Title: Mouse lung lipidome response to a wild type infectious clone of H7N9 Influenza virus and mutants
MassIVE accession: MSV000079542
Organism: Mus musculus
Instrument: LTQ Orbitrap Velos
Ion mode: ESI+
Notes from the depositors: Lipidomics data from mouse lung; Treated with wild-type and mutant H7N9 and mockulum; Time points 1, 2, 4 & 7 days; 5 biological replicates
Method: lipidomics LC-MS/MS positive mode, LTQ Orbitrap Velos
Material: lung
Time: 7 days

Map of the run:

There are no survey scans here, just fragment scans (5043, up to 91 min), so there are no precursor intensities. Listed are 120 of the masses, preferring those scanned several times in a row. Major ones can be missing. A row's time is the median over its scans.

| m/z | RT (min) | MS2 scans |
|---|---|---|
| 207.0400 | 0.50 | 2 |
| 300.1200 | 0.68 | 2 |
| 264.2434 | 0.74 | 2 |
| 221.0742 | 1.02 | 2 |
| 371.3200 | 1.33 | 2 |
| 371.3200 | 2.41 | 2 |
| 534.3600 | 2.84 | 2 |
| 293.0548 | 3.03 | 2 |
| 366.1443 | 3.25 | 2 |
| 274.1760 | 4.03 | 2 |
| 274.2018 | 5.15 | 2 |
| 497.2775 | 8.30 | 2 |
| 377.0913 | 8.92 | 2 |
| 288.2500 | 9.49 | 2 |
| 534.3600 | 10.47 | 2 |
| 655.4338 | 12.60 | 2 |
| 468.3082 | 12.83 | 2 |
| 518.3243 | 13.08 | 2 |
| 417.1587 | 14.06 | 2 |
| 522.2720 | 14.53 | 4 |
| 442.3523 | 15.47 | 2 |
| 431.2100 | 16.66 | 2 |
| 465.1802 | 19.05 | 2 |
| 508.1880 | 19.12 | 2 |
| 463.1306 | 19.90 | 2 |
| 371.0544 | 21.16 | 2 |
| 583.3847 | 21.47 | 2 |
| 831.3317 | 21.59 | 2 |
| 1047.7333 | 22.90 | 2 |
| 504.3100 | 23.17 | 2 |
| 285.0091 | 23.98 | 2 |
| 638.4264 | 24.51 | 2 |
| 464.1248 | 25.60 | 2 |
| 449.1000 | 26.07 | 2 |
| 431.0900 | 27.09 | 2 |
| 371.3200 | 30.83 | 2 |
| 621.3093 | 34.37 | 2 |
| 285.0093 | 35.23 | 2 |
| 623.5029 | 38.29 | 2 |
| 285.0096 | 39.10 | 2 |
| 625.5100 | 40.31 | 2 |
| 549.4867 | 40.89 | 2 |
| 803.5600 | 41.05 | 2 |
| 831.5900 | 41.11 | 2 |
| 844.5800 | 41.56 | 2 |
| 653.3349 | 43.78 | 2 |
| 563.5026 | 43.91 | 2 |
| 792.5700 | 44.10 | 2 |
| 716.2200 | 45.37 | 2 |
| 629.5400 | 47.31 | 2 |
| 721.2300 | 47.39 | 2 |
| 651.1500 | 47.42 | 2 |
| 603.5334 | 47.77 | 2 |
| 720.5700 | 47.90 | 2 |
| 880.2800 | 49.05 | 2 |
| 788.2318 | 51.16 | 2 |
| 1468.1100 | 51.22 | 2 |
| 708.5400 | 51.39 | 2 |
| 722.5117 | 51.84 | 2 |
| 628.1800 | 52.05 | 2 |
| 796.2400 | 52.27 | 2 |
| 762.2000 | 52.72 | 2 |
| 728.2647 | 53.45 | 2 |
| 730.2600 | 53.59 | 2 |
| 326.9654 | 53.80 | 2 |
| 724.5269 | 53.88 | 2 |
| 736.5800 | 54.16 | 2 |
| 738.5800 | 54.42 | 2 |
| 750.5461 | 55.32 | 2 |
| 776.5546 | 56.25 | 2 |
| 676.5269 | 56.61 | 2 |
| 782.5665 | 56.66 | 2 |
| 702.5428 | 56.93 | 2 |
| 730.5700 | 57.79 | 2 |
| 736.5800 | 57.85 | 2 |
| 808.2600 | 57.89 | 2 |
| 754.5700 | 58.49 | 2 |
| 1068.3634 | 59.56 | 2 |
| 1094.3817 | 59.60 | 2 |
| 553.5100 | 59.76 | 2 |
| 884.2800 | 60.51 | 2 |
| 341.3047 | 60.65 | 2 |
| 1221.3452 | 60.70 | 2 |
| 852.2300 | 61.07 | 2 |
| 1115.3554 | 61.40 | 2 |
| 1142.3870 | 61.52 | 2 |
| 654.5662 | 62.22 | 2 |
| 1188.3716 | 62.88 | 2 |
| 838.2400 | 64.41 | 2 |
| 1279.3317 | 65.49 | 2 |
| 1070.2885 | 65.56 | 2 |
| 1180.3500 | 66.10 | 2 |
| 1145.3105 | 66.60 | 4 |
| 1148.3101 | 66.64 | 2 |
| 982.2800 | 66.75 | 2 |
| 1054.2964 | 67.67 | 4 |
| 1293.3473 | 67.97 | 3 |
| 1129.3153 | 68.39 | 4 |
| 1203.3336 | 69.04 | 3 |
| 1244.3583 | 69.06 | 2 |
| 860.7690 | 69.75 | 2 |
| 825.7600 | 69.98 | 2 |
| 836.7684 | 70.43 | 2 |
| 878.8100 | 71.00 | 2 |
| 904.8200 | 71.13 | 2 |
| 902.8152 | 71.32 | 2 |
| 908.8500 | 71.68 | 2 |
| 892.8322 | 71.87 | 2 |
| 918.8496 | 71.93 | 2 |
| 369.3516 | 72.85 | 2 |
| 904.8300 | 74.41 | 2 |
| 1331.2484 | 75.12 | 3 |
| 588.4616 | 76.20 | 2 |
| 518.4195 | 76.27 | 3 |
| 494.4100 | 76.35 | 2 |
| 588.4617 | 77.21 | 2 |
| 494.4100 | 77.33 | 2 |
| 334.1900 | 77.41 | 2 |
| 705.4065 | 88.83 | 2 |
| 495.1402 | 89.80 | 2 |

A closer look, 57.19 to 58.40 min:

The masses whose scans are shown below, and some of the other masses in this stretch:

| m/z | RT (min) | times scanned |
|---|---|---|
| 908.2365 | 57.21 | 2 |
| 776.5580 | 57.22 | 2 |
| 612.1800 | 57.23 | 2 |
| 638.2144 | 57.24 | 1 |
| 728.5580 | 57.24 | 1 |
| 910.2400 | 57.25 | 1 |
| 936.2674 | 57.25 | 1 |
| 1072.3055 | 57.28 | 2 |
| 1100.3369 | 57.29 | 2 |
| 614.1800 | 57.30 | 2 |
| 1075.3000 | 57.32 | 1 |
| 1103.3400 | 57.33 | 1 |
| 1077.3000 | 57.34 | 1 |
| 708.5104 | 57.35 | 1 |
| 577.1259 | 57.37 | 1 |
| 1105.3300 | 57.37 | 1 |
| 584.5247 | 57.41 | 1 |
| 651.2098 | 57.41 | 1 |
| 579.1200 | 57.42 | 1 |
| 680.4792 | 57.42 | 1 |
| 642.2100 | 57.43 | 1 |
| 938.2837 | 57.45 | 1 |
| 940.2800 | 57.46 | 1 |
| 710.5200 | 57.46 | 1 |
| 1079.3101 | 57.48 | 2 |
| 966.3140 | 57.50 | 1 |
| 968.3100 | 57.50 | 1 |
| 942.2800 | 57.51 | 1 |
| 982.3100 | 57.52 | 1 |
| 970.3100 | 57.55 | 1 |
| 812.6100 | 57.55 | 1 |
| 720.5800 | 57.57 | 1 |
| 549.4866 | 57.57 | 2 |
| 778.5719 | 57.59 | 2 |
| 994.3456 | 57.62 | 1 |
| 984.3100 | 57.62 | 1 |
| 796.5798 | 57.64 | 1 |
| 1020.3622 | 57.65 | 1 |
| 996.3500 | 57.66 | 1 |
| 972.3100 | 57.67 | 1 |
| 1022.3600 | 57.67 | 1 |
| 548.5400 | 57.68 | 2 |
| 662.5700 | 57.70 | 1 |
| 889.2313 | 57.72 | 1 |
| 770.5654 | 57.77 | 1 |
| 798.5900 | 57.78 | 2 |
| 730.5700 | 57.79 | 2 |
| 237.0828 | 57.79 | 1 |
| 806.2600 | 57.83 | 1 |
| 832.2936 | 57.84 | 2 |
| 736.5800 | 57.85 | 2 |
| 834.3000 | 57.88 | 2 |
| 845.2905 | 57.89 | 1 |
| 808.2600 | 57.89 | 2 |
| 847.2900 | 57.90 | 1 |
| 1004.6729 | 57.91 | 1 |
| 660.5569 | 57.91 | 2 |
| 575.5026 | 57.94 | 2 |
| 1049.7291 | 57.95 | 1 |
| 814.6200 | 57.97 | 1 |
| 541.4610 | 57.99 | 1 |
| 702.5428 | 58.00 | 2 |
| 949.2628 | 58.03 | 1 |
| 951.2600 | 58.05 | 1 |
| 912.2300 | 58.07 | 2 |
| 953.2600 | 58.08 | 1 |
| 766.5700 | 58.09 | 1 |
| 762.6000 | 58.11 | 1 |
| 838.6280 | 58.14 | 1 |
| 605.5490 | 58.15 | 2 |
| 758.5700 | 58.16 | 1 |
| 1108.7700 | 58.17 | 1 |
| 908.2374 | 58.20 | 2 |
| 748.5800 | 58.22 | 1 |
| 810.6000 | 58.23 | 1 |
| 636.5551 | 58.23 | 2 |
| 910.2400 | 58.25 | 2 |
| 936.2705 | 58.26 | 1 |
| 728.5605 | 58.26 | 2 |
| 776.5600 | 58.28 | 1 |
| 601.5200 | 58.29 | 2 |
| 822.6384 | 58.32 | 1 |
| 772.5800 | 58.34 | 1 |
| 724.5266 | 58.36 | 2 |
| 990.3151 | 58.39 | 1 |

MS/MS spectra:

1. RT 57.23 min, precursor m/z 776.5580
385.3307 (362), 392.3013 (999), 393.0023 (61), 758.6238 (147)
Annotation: Tentative composition C45H79NO7P+.

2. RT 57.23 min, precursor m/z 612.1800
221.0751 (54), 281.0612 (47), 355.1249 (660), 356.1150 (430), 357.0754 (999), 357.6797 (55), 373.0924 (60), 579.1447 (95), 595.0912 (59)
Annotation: Likely siloxane background ion. This scan alone may not settle the call. Estimated probability 0.93.

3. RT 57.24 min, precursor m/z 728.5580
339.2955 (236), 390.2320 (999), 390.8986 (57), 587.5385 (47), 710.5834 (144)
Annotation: Composition C41H79NO7P+; not identified further. Estimated probability 0.96. Likely class: Glycerophospholipids. This scan alone may not settle the call.
Fragment ions:
  390.2320: C23H35O3P+•
  587.5385: C39H71O3+ (C2H8NO4P lost)

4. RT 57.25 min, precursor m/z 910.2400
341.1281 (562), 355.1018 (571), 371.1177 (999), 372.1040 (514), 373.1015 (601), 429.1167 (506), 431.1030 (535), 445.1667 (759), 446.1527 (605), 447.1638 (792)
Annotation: Likely siloxane background ion. This scan alone may not settle the call. Estimated probability 0.93.

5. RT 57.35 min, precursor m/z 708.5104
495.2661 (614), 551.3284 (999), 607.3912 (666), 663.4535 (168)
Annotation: Precursor loses C2H7N to 663.4535. Ranked ion formulas (unconfirmed): C44H71NO4P+ 0.12. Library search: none.

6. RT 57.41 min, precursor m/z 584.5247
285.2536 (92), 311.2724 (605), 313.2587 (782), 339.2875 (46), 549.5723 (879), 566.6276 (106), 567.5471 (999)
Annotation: Tentative composition C35H70NO5+. Much of the strong signal is not assigned to this ion.

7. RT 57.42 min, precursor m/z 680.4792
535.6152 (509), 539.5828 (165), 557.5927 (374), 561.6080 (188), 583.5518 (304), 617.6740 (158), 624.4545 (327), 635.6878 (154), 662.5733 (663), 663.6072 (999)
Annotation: Tentative composition C42H67NO4P+. This ion alone may not settle the call. Much of the strong signal is not assigned to this ion.

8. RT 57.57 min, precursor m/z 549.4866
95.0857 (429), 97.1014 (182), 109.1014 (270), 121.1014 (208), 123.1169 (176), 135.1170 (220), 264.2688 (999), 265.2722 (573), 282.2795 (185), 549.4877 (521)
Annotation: Tentative composition C35H65O4+. This scan alone may not settle the call.

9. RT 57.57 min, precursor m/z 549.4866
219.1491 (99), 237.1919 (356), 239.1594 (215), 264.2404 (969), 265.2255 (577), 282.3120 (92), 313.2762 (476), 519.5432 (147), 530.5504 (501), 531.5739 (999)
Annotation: Tentative composition C35H65O4+. This scan alone may not settle the call. Much of the strong signal is not assigned to this ion.

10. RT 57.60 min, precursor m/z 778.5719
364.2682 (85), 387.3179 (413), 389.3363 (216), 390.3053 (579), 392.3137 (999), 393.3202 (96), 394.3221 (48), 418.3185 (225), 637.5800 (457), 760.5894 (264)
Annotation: Tentative composition C45H81NO7P+. This scan alone may not settle the call.

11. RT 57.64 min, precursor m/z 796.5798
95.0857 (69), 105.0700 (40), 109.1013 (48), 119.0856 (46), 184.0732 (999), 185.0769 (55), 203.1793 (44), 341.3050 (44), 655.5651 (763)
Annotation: Composition C45H83NO8P+; not identified further. Estimated probability 0.99. Likely class: Glycerophospholipids.
Fragment ions:
  95.0857: C7H11+
  105.0700: C8H9+
  109.1013: C8H13+
  119.0856: C9H11+
  184.0732: C5H15NO4P+
  203.1793: C15H23+
  341.3050: C21H41O3+
  655.5651: C43H75O4+ (C2H8NO4P lost)

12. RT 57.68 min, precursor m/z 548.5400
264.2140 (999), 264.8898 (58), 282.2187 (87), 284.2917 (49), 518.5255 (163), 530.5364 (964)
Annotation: Composition C36H70NO2+; not identified further. This scan alone may not settle the call.

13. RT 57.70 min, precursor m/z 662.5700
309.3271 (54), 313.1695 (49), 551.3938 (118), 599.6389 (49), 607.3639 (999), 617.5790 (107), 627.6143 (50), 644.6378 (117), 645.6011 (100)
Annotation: Composition C41H76NO5+; not identified further. This scan alone may not settle the call. Much of the strong signal is not assigned to this ion.

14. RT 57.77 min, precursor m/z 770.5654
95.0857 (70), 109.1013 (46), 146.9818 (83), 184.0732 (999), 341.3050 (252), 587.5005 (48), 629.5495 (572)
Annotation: Composition C43H81NO8P+; not identified further. Estimated probability 0.94. Likely class: Glycerophospholipids. This scan alone may not settle the call.
Fragment ions:
  95.0857: C7H11+
  109.1013: C8H13+
  184.0732: C5H15NO4P+
  341.3050: C21H41O3+
  587.5005: C38H67O4+ (C5H14NO4P lost)
  629.5495: C41H73O4+ (C2H8NO4P lost)

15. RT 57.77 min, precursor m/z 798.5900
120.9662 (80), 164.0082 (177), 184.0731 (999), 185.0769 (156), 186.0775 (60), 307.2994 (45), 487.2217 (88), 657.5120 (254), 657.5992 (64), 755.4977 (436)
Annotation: Tentative composition C45H83NO8P+. The selected precursor is its M+2 isotope peak. Estimated probability 0.59.

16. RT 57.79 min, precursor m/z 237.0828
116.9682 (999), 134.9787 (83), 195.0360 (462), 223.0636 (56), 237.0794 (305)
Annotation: Likely inorganic or metal-containing ion. Estimated probability 0.93.

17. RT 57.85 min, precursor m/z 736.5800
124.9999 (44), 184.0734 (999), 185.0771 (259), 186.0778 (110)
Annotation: A weak lead: PC O-32:0;O, C40H82NO8P, [M+H]+. Estimated probability 0.83.
Fragment ions:
  124.9999: C2H6O4P+
  184.0734: C5H15NO4P+

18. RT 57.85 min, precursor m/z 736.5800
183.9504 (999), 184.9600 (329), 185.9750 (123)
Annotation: Tentative composition C40H83NO8P+. This scan alone may not settle the call. Much of the strong signal is not assigned to this ion.

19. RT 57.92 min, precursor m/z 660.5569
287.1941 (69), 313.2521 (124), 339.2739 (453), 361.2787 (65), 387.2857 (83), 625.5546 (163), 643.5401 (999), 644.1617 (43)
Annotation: Tentative composition C41H74NO5+. This scan alone may not settle the call.

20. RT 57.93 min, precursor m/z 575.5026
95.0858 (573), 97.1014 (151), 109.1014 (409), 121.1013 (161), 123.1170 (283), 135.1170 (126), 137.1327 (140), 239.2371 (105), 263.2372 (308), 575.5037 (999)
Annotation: Ion C37H67O4+, likely [M+H-H2O]+ of C37H68O5; structure open. Estimated probability 0.95. Likely class: Glycerolipids.
Fragment ions:
  95.0858: C7H11+
  97.1014: C7H13+
  109.1014: C8H13+
  121.1013: C9H13+
  123.1170: C9H15+
  135.1170: C10H15+
  137.1327: C10H17+
  239.2371: C16H31O+
  263.2372: C18H31O+
  575.5037: precursor

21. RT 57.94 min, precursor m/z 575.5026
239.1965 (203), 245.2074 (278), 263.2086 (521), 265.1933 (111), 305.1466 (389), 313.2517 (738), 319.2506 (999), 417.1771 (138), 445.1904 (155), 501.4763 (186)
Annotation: Composition C37H67O4+; not identified further. This scan alone may not settle the call. Much of the strong signal is not assigned to this ion.

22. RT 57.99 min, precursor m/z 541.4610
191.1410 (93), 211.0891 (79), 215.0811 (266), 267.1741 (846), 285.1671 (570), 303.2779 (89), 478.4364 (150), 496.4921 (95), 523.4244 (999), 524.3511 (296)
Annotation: Composition C36H61O3+; not identified further. This scan alone may not settle the call. Much of the strong signal is not assigned to this ion.

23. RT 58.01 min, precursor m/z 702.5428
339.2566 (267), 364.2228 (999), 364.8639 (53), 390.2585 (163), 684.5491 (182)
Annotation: Composition C39H77NO7P+; not identified further. This scan alone may not settle the call.

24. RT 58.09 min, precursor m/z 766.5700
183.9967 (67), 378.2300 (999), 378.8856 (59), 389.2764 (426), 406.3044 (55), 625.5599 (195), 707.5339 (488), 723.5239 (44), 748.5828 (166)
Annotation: Tentative composition C44H81NO7P+. This scan alone may not settle the call.

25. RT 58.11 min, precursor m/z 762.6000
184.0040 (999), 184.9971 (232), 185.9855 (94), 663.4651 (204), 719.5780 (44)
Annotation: Tentative composition C42H85NO8P+. This scan alone may not settle the call.

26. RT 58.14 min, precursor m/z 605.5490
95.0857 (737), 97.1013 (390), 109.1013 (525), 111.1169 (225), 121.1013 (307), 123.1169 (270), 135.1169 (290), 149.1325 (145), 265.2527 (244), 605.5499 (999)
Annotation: Composition C39H73O4+; not identified further. Estimated probability 0.96. Likely class: Glycerolipids.
Fragment ions:
  95.0857: C7H11+
  97.1013: C7H13+
  109.1013: C8H13+
  111.1169: C8H15+
  121.1013: C9H13+
  123.1169: C9H15+
  135.1169: C10H15+
  149.1325: C11H17+
  265.2527: C18H33O+
  605.5499: precursor

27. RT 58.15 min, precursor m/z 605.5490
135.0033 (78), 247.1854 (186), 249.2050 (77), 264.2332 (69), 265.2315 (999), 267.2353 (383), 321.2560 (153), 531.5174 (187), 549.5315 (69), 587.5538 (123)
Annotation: Tentative composition C39H73O4+. This scan alone may not settle the call.

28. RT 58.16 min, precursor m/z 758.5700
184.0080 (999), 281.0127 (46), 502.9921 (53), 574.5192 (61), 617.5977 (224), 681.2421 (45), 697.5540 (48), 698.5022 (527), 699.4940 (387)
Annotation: Tentative composition C42H81NO8P+. This scan alone may not settle the call.

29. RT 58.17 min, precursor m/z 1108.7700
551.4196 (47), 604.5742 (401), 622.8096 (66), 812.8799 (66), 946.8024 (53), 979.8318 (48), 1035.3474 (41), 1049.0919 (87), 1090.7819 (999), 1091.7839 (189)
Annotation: Tentative composition C58H110NO18+. This scan alone may not settle the call. Much of the strong signal is not assigned to this ion.

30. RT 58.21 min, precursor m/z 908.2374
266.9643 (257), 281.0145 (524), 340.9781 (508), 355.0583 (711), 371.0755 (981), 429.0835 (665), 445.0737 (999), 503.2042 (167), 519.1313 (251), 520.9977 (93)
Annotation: Likely siloxane background ion. This scan alone may not settle the call. Estimated probability 0.93.

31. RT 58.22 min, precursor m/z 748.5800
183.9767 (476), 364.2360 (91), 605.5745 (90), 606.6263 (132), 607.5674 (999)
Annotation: Level 3: PE 36:0 | C41H82NO8P | [M+H]+.
Fragment ions:
  607.5674: C39H75O4+ (C2H8NO4P lost)

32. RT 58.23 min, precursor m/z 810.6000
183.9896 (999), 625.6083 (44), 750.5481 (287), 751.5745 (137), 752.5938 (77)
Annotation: Composition C46H85NO8P+; not identified further. This scan alone may not settle the call. Much of the strong signal is not assigned to this ion.

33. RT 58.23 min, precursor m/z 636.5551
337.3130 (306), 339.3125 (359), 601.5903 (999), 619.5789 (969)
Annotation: Composition C39H74NO5+; not identified further. This scan alone may not settle the call. Much of the strong signal is not assigned to this ion.

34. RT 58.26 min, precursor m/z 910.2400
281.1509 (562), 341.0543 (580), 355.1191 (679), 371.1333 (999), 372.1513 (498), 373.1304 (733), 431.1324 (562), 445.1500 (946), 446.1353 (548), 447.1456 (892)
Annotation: Likely siloxane background ion. This scan alone may not settle the call. Estimated probability 0.93.

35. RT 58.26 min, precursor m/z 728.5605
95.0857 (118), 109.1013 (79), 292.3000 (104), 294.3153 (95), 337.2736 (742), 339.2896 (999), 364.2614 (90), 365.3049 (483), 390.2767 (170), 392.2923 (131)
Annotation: Tentative composition C41H79NO7P+. Estimated probability 0.86. Likely class: Glycerophospholipids. This scan alone may not settle the call.
Fragment ions:
  95.0857: C7H11+
  109.1013: C8H13+
  292.3000: C20H38N+
  294.3153: C20H40N+
  337.2736: C21H37O3+
  339.2896: C21H39O3+
  364.2614: C18H39NO4P+
  365.3049: C23H41O3+
  390.2767: C20H41NO4P+
  392.2923: C20H43NO4P+

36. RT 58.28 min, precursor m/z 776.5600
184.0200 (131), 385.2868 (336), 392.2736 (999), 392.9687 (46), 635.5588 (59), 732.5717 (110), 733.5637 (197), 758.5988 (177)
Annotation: Tentative composition C45H79NO7P+.

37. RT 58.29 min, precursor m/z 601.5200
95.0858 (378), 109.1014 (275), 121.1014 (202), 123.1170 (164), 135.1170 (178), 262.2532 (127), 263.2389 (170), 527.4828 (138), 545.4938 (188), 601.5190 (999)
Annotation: Ion C39H69O4+, likely [M+H-H2O]+ of C39H70O5; structure open. Estimated probability 0.85.
Fragment ions:
  95.0858: C7H11+
  109.1014: C8H13+
  121.1014: C9H13+
  123.1170: C9H15+
  135.1170: C10H15+
  527.4828: C36H63O2+ (C3H6O2 lost)
  545.4938: C36H65O3+ (C3H4O lost)
  601.5190: precursor

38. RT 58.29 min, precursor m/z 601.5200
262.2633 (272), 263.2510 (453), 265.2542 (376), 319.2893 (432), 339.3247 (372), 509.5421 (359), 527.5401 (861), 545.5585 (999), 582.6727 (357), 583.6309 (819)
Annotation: Tentative composition C39H69O4+. This scan alone may not settle the call. Much of the strong signal is not assigned to this ion.

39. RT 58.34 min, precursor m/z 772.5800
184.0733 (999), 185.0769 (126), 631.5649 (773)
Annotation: Composition C43H83NO8P+; not identified further. Estimated probability 1.00. Likely class: Glycerophospholipids.
Fragment ions:
  184.0733: C5H15NO4P+
  631.5649: C41H75O4+ (C2H8NO4P lost)

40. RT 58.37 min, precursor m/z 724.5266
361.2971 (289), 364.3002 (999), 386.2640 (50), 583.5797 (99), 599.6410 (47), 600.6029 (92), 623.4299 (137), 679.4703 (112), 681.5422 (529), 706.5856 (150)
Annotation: Ion C39H76NNaO7P+, likely [M+Na]+ of C39H76NO7P; structure open. Estimated probability 0.88. Likely class: Glycerophospholipids. This scan alone may not settle the call.
Fragment ions:
  361.2971: C23H39NO2+•
  364.3002: C26H38N+
  679.4703: C37H69NaO7P+ (C2H7N lost)

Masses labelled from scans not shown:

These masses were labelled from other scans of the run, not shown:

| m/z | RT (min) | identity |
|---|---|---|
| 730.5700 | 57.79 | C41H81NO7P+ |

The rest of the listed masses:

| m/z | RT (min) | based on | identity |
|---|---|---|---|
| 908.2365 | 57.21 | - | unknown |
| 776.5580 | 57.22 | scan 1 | tentatively C45H79NO7P+ |
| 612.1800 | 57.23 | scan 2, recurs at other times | probably a siloxane background ion (perhaps background, or a peak's tail) |
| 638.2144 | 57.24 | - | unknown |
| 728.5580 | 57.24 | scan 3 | probably C41H79NO7P+ |
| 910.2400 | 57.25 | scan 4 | probably a siloxane background ion |
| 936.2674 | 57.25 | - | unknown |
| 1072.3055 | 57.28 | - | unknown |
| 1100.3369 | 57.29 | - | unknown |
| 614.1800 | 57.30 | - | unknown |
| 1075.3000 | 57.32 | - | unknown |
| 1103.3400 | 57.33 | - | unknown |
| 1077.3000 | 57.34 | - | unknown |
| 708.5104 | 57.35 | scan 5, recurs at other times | unknown (perhaps background, or a peak's tail) |
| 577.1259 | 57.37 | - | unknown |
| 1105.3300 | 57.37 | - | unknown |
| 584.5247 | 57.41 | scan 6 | tentatively C35H70NO5+ (the spectrum may be mixed) |
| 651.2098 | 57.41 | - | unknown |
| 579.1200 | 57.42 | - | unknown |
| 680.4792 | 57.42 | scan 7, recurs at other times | tentatively C42H67NO4P+ (the spectrum may be mixed) (perhaps background, or a peak's tail) |
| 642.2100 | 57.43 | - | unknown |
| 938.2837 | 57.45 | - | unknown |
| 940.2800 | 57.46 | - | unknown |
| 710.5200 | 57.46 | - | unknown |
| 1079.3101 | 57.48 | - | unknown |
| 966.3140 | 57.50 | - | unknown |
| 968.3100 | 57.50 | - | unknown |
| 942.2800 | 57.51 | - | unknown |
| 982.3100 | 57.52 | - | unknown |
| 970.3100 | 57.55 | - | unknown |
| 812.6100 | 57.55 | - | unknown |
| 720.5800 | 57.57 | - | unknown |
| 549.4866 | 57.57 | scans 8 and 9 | tentatively C35H65O4+ |
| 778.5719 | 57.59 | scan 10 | tentatively C45H81NO7P+ |
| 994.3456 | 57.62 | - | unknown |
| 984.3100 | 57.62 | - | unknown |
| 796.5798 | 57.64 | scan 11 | C45H83NO8P+ |
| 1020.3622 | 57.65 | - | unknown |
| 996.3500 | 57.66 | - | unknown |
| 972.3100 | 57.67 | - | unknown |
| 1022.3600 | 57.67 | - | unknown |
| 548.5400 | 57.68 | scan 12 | probably C36H70NO2+ |
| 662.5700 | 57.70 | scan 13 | probably C41H76NO5+ (the spectrum may be mixed) |
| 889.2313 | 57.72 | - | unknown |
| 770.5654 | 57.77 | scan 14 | probably C43H81NO8P+ |
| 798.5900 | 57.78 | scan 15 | perhaps an isotope peak of C45H83NO8P+ |
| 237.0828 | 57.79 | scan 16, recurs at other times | probably an inorganic or metal-containing ion (perhaps background, or a peak's tail) |
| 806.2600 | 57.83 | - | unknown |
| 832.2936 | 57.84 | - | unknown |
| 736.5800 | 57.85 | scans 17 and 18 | tentatively PC O-32:0;O, C40H82NO8P [M+H]+ |
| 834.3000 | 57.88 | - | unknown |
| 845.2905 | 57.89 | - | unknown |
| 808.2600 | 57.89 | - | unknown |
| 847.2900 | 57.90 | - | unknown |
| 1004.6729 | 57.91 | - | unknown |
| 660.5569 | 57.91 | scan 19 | tentatively C41H74NO5+ |
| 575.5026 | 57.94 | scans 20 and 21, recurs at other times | probably C37H68O5 [M+H-H2O]+ (perhaps background, or a peak's tail) |
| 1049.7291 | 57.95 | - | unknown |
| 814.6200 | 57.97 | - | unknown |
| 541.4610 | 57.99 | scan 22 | probably C36H61O3+ (the spectrum may be mixed) |
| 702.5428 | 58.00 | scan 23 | probably C39H77NO7P+ |
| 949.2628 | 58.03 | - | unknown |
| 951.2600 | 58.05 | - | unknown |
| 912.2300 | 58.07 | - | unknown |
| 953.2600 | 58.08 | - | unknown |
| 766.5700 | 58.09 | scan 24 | tentatively C44H81NO7P+ |
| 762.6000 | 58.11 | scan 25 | tentatively C42H85NO8P+ |
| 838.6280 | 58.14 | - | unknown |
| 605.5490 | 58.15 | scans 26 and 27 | C39H73O4+ |
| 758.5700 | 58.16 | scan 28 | tentatively C42H81NO8P+ |
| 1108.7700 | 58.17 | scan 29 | tentatively C58H110NO18+ (the spectrum may be mixed) |
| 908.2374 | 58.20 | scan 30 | probably a siloxane background ion |
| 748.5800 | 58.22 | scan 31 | PE 36:0, C41H82NO8P [M+H]+ |
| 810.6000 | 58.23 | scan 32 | probably C46H85NO8P+ (the spectrum may be mixed) |
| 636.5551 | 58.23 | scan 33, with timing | probably [M+NH4]+ of the molecule that gives 601.5200 (C39H70O5) |
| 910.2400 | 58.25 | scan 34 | probably a siloxane background ion |
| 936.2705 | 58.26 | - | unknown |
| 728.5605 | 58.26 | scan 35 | tentatively C41H79NO7P+ |
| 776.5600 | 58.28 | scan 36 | tentatively C45H79NO7P+ |
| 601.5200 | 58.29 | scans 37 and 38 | probably C39H70O5 [M+H-H2O]+ |
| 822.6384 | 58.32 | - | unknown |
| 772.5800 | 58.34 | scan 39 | C43H83NO8P+ |
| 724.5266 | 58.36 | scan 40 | probably C39H76NO7P [M+Na]+ |
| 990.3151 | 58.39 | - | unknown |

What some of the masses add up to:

- At 58.29 min, 2 masses probably come from one molecule, C39H70O5: 601.5200 [M+H-H2O]+ and 636.5551 [M+NH4]+.